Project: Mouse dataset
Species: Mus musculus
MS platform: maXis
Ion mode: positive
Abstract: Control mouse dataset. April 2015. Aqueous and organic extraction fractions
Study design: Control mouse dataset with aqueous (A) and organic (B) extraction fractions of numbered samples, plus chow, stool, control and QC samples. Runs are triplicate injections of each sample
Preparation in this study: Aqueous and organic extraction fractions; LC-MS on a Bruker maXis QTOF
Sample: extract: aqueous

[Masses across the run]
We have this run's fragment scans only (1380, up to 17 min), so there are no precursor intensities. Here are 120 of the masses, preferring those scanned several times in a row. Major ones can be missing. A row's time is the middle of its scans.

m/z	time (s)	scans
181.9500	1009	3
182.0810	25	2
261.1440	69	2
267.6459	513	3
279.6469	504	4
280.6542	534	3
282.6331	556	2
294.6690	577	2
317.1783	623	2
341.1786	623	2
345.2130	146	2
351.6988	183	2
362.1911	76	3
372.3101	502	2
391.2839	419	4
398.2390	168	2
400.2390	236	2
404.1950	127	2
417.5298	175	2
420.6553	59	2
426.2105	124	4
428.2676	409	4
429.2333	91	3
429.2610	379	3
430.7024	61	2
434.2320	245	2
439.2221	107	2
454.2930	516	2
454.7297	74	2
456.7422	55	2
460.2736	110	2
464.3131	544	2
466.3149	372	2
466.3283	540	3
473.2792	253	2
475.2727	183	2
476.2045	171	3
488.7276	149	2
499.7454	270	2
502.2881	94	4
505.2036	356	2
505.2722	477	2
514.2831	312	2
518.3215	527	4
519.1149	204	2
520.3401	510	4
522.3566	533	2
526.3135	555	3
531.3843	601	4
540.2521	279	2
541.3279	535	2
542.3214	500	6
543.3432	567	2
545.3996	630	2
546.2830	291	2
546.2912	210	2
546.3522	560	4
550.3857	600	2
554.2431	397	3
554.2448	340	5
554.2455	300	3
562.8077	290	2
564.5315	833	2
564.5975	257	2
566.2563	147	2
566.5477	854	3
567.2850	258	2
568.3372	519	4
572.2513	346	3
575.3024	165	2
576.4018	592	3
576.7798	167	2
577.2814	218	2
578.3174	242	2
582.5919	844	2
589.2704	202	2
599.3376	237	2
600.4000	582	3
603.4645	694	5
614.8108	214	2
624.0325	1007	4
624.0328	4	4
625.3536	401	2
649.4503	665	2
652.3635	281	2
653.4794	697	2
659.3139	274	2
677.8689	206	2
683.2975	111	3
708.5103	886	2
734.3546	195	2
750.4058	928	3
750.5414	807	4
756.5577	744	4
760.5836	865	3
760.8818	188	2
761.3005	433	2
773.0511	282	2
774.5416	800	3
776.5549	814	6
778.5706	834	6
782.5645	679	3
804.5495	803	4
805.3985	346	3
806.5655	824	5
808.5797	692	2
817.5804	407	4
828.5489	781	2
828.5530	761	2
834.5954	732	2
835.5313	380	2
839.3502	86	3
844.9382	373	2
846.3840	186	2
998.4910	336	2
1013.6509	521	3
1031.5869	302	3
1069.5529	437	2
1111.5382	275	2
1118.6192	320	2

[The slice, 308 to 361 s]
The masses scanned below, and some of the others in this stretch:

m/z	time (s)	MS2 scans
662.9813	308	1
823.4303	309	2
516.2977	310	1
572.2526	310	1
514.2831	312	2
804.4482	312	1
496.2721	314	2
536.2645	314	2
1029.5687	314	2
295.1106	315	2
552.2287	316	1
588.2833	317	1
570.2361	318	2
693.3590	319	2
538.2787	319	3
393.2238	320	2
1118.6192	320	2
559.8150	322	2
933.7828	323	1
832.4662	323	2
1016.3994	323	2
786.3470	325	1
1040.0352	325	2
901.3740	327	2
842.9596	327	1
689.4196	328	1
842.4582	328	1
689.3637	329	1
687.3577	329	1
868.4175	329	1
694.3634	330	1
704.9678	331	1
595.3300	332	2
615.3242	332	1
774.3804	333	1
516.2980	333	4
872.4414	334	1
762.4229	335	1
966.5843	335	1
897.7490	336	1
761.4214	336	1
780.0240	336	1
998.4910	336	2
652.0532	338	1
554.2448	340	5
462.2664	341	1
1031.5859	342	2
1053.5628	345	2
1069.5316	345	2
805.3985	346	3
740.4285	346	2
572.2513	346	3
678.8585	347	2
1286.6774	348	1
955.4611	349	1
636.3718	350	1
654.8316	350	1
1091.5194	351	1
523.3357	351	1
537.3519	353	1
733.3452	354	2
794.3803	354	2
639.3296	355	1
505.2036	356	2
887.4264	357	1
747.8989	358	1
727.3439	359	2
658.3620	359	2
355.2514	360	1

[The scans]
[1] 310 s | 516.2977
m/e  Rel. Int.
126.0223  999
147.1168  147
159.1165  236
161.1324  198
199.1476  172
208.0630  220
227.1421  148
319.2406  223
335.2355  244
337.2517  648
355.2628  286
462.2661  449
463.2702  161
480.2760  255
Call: Likely formula C26H45NO7S ([M+H]+, ion C26H46NO7S+). Likely class: Steroids and steroid derivatives.
Peak assignments: 126.0223 C2H8NO3S+ | 147.1168 C11H15+ | 159.1165 C12H15+ | 161.1324 C12H17+ | 199.1476 C15H19+ | 208.0630 C7H14NO4S+ | 227.1421 C16H19O+ | 319.2406 C24H31+ | 335.2355 C24H31O+ | 337.2517 C24H33O+ | 355.2628 C24H35O2+ | 462.2661 C26H40NO4S+ | 480.2760 C26H42NO5S+

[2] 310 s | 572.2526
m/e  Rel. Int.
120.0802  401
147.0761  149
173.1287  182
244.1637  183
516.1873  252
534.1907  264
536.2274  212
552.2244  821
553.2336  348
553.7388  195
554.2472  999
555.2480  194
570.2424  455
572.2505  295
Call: Neutral losses: C4H8 to 516.1873.

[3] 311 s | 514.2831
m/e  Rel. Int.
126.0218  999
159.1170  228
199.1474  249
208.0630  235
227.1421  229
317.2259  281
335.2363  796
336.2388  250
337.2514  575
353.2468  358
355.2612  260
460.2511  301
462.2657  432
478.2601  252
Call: The ion is C26H44NO7S+. Likely class: Steroids and steroid derivatives.
Peak assignments: 126.0218 C2H8NO3S+ | 159.1170 C12H15+ | 199.1474 C15H19+ | 208.0630 C7H14NO4S+ | 227.1421 C16H19O+ | 317.2259 C24H29+ | 335.2363 C24H31O+ | 337.2514 C24H33O+ | 353.2468 C24H33O2+ | 355.2612 C24H35O2+ | 460.2511 C26H38NO4S+ | 478.2601 C26H40NO5S+

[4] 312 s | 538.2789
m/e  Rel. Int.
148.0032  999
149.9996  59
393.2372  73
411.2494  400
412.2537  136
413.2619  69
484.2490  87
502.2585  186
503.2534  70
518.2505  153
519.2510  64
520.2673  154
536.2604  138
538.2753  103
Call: The ion is C26H45NNaO7S+.
Peak assignments: 520.2673 C26H43NNaO6S+ | 538.2753 C26H45NNaO7S+ (precursor)

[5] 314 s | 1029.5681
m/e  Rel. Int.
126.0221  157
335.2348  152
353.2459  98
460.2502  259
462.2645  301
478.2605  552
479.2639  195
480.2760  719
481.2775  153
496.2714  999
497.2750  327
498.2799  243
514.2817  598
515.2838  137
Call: Best ion formula, uncertain: C52H87N2O14S2+. What was isolated is the M+2 isotope of that ion.

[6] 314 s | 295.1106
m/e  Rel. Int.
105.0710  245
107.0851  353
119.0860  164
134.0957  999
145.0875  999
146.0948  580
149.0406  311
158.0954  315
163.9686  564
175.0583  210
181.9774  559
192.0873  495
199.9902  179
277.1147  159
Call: Likely formula C14H18N2O3S ([M+H]+, ion C14H19N2O3S+).
Peak assignments: 105.0710 C8H9+ | 107.0851 C8H11+ | 119.0860 C9H11+ | 134.0957 C9H12N+ | 149.0406 C9H9S+ | 158.0954 C11H12N+ | 175.0583 C11H11S+

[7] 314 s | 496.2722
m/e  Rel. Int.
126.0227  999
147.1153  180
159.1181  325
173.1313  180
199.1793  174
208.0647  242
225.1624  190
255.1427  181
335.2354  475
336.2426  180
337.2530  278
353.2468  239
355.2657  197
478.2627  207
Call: The ion is C26H42NO6S+. Likely class: Steroids and steroid derivatives.
Peak assignments: 126.0227 C2H8NO3S+ | 147.1153 C11H15+ | 159.1181 C12H15+ | 173.1313 C13H17+ | 208.0647 C7H14NO4S+ | 225.1624 C17H21+ | 255.1427 C14H23O2S+ | 335.2354 C24H31O+ | 353.2468 C24H33O2+ | 478.2627 C26H40NO5S+

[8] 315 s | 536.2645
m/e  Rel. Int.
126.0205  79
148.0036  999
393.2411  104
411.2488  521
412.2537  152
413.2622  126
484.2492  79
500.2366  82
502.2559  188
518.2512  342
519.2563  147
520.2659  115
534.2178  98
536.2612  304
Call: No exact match. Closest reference: taurohyocholic acid, CC(CCC(=O)NCCS(=O)(=O)O)C1CCC2C3C(O)C(O)C4CC(O)CCC4(C)C3CCC12C ([M+Na]+ 538.2809), shifted by -2.0157 (-H2). (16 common, 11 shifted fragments) Formula C26H43NO7S, [M+Na]+. Treat the relationship as a lead only.
Peak assignments: 126.0205 C2H8NO3S+ | 411.2488 C24H36NaO4+ | 413.2622 C24H38NaO4+ | 518.2512 C26H41NNaO6S+ | 536.2612 C26H43NNaO7S+ (precursor)

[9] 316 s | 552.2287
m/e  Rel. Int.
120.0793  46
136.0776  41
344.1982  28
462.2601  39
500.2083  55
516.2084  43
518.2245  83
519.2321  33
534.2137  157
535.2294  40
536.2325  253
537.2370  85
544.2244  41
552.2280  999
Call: Neutral losses: 2 H2O to 516.2084.

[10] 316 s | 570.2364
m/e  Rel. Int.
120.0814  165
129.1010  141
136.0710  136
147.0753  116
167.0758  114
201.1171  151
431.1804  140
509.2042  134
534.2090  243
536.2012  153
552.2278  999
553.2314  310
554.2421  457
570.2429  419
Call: Best formula C26H29F2N9O4 as [M+H]+; not identified further.
Peak assignments: 136.0710 C3H10N3O3+ | 201.1171 C5H15F2N4O2+ | 509.2042 C24H26FN8O4+ | 536.2012 C25H24F2N9O3+ | 552.2278 C26H28F2N9O3+ | 570.2429 C26H30F2N9O4+ (precursor)

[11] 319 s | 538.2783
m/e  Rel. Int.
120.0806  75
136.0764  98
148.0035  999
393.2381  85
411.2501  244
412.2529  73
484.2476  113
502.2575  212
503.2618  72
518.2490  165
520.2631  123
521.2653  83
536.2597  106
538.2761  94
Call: Likely formula C26H45NO7S ([M+Na]+, ion C26H45NNaO7S+). Likely class: Steroids and steroid derivatives.
Chance of each structure for C26H45NO7S [M+Na]+: 0.16 taurohyocholic acid, CC(CCC(=O)NCCS(=O)(=O)O)C1CCC2C3C(O)C(O)C4CC(O)CCC4(C)C3CCC12C | 0.12 Taurocholic acid, CC(CCC(=O)NCCS(=O)(=O)O)C1CCC2C3C(O)CC4CC(O)CCC4(C)C3CC(O)C12C | 0.04 CC(CCC(=O)NCCS(=O)(=O)O)C1CCC2C3CC(O)C4CC(O)CCC4(C)C3CC(O)C12C | 0.03 CC(CCC(=O)NCCS(=O)(=O)O)C1CCC2C3C(O)CC4CC(O)CCC4(C)C3C(O)CC12C | 0.65 something else
Peak assignments: 136.0764 C8H10NO+ | 538.2761 C26H45NNaO7S+ (precursor)

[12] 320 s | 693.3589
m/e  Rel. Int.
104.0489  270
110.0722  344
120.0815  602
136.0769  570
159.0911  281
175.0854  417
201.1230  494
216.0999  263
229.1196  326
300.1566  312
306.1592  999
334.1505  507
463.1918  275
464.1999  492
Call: Not annotated.

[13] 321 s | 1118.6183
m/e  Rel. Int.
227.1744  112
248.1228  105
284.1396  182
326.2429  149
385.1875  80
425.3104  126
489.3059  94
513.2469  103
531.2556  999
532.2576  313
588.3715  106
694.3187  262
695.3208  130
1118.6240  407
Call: Best ion formula, uncertain: C56H84N11O13+.

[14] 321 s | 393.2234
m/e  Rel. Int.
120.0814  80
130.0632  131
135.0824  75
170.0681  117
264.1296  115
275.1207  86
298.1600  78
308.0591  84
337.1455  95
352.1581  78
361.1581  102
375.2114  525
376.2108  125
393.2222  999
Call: Neutral losses: H2O to 375.2114. Tentative formulas, best first: C17H33N2O8+ 0.25.

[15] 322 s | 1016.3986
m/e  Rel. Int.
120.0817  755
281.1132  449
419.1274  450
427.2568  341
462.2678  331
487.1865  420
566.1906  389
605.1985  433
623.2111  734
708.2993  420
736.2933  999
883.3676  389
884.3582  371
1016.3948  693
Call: Neutral losses: C5H8O4 to 884.3582.

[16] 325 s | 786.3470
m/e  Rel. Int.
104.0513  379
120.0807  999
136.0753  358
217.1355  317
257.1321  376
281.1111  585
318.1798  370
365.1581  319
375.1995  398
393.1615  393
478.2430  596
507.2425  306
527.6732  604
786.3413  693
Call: Unassigned.

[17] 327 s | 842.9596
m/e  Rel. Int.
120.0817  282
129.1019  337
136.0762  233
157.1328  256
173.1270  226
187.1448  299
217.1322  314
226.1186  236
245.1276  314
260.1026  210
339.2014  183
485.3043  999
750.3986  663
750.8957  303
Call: Unassigned.

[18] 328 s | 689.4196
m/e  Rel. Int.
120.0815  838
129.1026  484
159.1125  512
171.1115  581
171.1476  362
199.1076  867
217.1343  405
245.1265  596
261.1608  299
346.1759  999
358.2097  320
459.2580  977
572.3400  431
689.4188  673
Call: Likely formula C35H56N6O8 ([M+H]+, ion C35H57N6O8+). Likely class: Polypeptides.
Peak assignments: 159.1125 C7H15N2O2+ | 199.1076 C9H15N2O3+ | 217.1343 C13H17N2O+ | 261.1608 C15H21N2O2+ | 346.1759 C18H24N3O4+ | 572.3400 C30H46N5O6+ | 689.4188 C35H57N6O8+ (precursor)

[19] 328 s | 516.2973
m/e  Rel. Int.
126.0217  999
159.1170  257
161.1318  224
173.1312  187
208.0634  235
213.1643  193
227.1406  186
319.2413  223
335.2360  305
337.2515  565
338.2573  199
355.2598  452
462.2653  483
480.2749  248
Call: Likely formula C26H45NO7S ([M+H]+, ion C26H46NO7S+). Likely class: Steroids and steroid derivatives.
Peak assignments: 126.0217 C2H8NO3S+ | 159.1170 C12H15+ | 161.1318 C12H17+ | 173.1312 C13H17+ | 208.0634 C7H14NO4S+ | 213.1643 C16H21+ | 319.2413 C24H31+ | 335.2360 C24H31O+ | 337.2515 C24H33O+ | 355.2598 C24H35O2+ | 462.2653 C26H40NO4S+ | 480.2749 C26H42NO5S+

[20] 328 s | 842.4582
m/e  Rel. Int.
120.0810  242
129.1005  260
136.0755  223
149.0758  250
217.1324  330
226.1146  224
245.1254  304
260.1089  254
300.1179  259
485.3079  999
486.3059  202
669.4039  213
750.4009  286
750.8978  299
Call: No annotation.

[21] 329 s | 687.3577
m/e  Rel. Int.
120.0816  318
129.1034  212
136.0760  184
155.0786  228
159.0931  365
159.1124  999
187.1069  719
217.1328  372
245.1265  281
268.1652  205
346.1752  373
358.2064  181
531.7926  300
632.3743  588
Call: Unknown.

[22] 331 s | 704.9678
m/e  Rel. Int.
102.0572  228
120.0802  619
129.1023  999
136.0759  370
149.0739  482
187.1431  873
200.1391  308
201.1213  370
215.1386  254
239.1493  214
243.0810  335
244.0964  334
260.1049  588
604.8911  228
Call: Formula C18H21BrF2N4O16 ([M+K]+), rings plus double bonds: 9. No structure assigned.
Peak assignments: 149.0739 C8H14K+ | 187.1431 C9H19N2O2+ | 200.1391 C9H18N3O2+ | 201.1213 C10H15F2N2+ | 215.1386 C10H19N2O3+ | 604.8911 C17H9BrF2KN2O13+

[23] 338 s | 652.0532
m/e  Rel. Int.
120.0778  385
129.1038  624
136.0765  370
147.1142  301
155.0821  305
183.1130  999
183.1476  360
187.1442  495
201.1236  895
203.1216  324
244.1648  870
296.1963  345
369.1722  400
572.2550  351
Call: Not annotated.

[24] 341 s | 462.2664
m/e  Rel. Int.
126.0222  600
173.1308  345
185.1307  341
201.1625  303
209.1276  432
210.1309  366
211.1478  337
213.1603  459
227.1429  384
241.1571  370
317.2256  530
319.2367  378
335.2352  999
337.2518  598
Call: Best ion formula, uncertain: C26H40NO4S+.
Peak assignments: 126.0222 C2H8NO3S+ | 173.1308 C13H17+ | 185.1307 C14H17+ | 201.1625 C15H21+ | 210.1309 C12H20NS+ | 211.1478 C16H19+ | 227.1429 C16H19O+ | 241.1571 C17H21O+ | 317.2256 C24H29+ | 335.2352 C24H31O+ | 337.2518 C24H33O+

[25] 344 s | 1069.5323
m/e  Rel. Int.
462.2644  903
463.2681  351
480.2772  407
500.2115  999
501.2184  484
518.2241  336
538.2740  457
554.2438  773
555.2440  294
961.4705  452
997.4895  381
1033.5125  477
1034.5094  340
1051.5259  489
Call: Neutral losses: H2O to 1051.5259, 2 H2O to 1033.5125.

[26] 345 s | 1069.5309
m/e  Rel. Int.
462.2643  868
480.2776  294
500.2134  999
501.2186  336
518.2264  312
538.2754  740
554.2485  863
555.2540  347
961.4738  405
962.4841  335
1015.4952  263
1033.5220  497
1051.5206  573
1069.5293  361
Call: Neutral losses: H2O to 1051.5206, 3 H2O to 1015.4952.

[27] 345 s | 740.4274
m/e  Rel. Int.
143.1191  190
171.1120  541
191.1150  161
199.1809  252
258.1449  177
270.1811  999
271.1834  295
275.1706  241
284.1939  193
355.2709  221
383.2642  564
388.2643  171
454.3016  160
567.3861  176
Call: Fragments with one fitting formula: 143.1191 C7H15N2O+.

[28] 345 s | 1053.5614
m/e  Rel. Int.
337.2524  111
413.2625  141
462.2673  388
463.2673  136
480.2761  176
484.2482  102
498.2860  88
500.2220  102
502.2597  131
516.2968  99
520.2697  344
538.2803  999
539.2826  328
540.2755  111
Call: The ion is C52H90N2NaO14S2+. Much of the strong signal is not assigned to this ion.

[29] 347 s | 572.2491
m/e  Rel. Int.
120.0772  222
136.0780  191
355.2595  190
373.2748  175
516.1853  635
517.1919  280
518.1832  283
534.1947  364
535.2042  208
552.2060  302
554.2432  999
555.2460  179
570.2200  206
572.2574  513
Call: Neutral losses: H2O to 554.2432, C4H8 to 516.1853.

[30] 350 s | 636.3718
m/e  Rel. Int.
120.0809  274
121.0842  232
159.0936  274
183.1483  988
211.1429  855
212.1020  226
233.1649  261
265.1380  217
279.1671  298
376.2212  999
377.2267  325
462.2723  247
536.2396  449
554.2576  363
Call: No confident match or formula.

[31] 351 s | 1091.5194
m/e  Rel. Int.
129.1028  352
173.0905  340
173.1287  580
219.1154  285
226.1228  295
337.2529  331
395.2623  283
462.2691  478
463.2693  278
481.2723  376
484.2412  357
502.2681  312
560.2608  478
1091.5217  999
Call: The ion is C52H89KN2NaO14S2+. This ion alone may not settle the call.

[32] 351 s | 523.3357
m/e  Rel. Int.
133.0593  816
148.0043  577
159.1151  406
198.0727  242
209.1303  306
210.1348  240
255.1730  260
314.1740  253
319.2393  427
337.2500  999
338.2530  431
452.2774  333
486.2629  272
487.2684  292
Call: Likely Asn-CA, CC(CCC(=O)NC(CC(N)=O)C(=O)O)C1CCC2C3C(O)CC4CC(O)CCC4(C)C3CC(O)C12C or a close isomer (C28H46N2O7, [M+H]+). Likely class: Steroids and steroid derivatives.
Chance of each structure for C28H46N2O7 [M+H]+: 0.20 Asn-CA, CC(CCC(=O)NC(CC(N)=O)C(=O)O)C1CCC2C3C(O)CC4CC(O)CCC4(C)C3CC(O)C12C | 0.80 something else
Peak assignments: 133.0593 C4H9N2O3+ | 209.1303 C11H17N2O2+ | 210.1348 C8H20NO5+ | 255.1730 C18H23O+ | 319.2393 C19H31N2O2+ | 337.2500 C19H33N2O3+ | 452.2774 C28H38NO4+

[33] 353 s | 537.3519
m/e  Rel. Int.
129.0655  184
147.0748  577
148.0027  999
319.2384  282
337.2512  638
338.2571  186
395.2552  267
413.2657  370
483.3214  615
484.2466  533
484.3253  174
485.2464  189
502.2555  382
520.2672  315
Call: Likely Gln-CA, CC(CCC(=O)NC(CCC(N)=O)C(=O)O)C1CCC2C3C(O)CC4CC(O)CCC4(C)C3CC(O)C12C or a close isomer (C29H48N2O7, [M+H]+). Likely class: Steroids and steroid derivatives.
Chance of each structure for C29H48N2O7 [M+H]+: 0.21 Gln-CA, CC(CCC(=O)NC(CCC(N)=O)C(=O)O)C1CCC2C3C(O)CC4CC(O)CCC4(C)C3CC(O)C12C | 0.79 something else
Peak assignments: 129.0655 C5H9N2O2+ | 319.2384 C19H31N2O2+ | 337.2512 C19H33N2O3+ | 483.3214 C29H43N2O4+

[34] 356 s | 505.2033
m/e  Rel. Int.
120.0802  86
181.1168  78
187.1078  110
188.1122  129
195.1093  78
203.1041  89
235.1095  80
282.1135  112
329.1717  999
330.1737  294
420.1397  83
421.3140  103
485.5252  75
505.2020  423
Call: Best ion formula, uncertain: C24H34NaO10+. This scan alone may not settle the call.
Peak assignments: 187.1078 C11H16NaO+ | 203.1041 C11H16NaO2+ | 329.1717 C18H26NaO4+ | 505.2020 C24H34NaO10+ (precursor)

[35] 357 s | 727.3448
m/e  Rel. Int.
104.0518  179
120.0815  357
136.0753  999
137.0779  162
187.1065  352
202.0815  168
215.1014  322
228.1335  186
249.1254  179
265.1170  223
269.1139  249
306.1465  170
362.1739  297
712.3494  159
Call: No annotation.

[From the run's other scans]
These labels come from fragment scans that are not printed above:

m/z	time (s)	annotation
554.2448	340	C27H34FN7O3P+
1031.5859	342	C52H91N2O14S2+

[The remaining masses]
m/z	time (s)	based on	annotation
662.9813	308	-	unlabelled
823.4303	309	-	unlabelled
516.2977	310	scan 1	probably C26H45NO7S [M+H]+
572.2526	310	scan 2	unlabelled
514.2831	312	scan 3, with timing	probably [M+H]+ of the molecule that gives 536.2645 (C26H43NO7S)
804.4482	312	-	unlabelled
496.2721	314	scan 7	C26H42NO6S+
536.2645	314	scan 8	probably C26H43NO7S [M+Na]+
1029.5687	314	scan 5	perhaps an isotope peak of C52H87N2O14S2+
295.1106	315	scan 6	probably C14H18N2O3S [M+H]+
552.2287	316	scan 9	unlabelled
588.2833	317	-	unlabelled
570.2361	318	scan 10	probably C26H29F2N9O4 [M+H]+
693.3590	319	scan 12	unlabelled
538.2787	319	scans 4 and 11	probably C26H45NO7S [M+Na]+
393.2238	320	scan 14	unlabelled
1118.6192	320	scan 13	tentatively C56H84N11O13+
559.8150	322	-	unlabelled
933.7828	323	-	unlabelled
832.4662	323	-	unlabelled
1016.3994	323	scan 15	unlabelled
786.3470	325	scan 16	unlabelled
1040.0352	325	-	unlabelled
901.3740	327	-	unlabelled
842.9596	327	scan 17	unlabelled
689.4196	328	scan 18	probably C35H56N6O8 [M+H]+
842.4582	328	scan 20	unlabelled
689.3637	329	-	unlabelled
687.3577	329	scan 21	unlabelled
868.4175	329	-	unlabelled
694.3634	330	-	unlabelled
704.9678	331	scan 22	probably C18H21BrF2N4O16 [M+K]+
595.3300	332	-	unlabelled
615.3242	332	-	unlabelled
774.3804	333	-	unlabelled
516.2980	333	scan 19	probably C26H45NO7S [M+H]+
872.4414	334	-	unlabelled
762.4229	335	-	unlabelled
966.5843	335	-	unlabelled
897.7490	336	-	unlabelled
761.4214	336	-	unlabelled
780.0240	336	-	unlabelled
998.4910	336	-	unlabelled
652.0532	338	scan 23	unlabelled
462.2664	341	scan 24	tentatively C26H40NO4S+
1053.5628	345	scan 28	probably C52H90N2NaO14S2+ (the spectrum may be mixed)
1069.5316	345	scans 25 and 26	unlabelled
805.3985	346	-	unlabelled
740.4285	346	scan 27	unlabelled
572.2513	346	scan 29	unlabelled
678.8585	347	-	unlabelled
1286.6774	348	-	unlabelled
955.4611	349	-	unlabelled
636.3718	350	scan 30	unlabelled
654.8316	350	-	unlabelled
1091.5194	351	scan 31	probably C52H89KN2NaO14S2+
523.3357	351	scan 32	likely Asn-CA or an isomer, C28H46N2O7 [M+H]+
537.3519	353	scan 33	likely Gln-CA or an isomer, C29H48N2O7 [M+H]+
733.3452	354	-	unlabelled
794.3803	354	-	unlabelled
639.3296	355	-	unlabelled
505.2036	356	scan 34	tentatively C24H34NaO10+
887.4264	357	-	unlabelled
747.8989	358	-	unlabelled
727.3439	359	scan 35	unlabelled
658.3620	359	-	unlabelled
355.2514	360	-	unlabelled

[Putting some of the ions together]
- At 314 s, 2 masses probably come from one molecule, C26H43NO7S: 536.2645 [M+Na]+ and 514.2831 [M+H]+.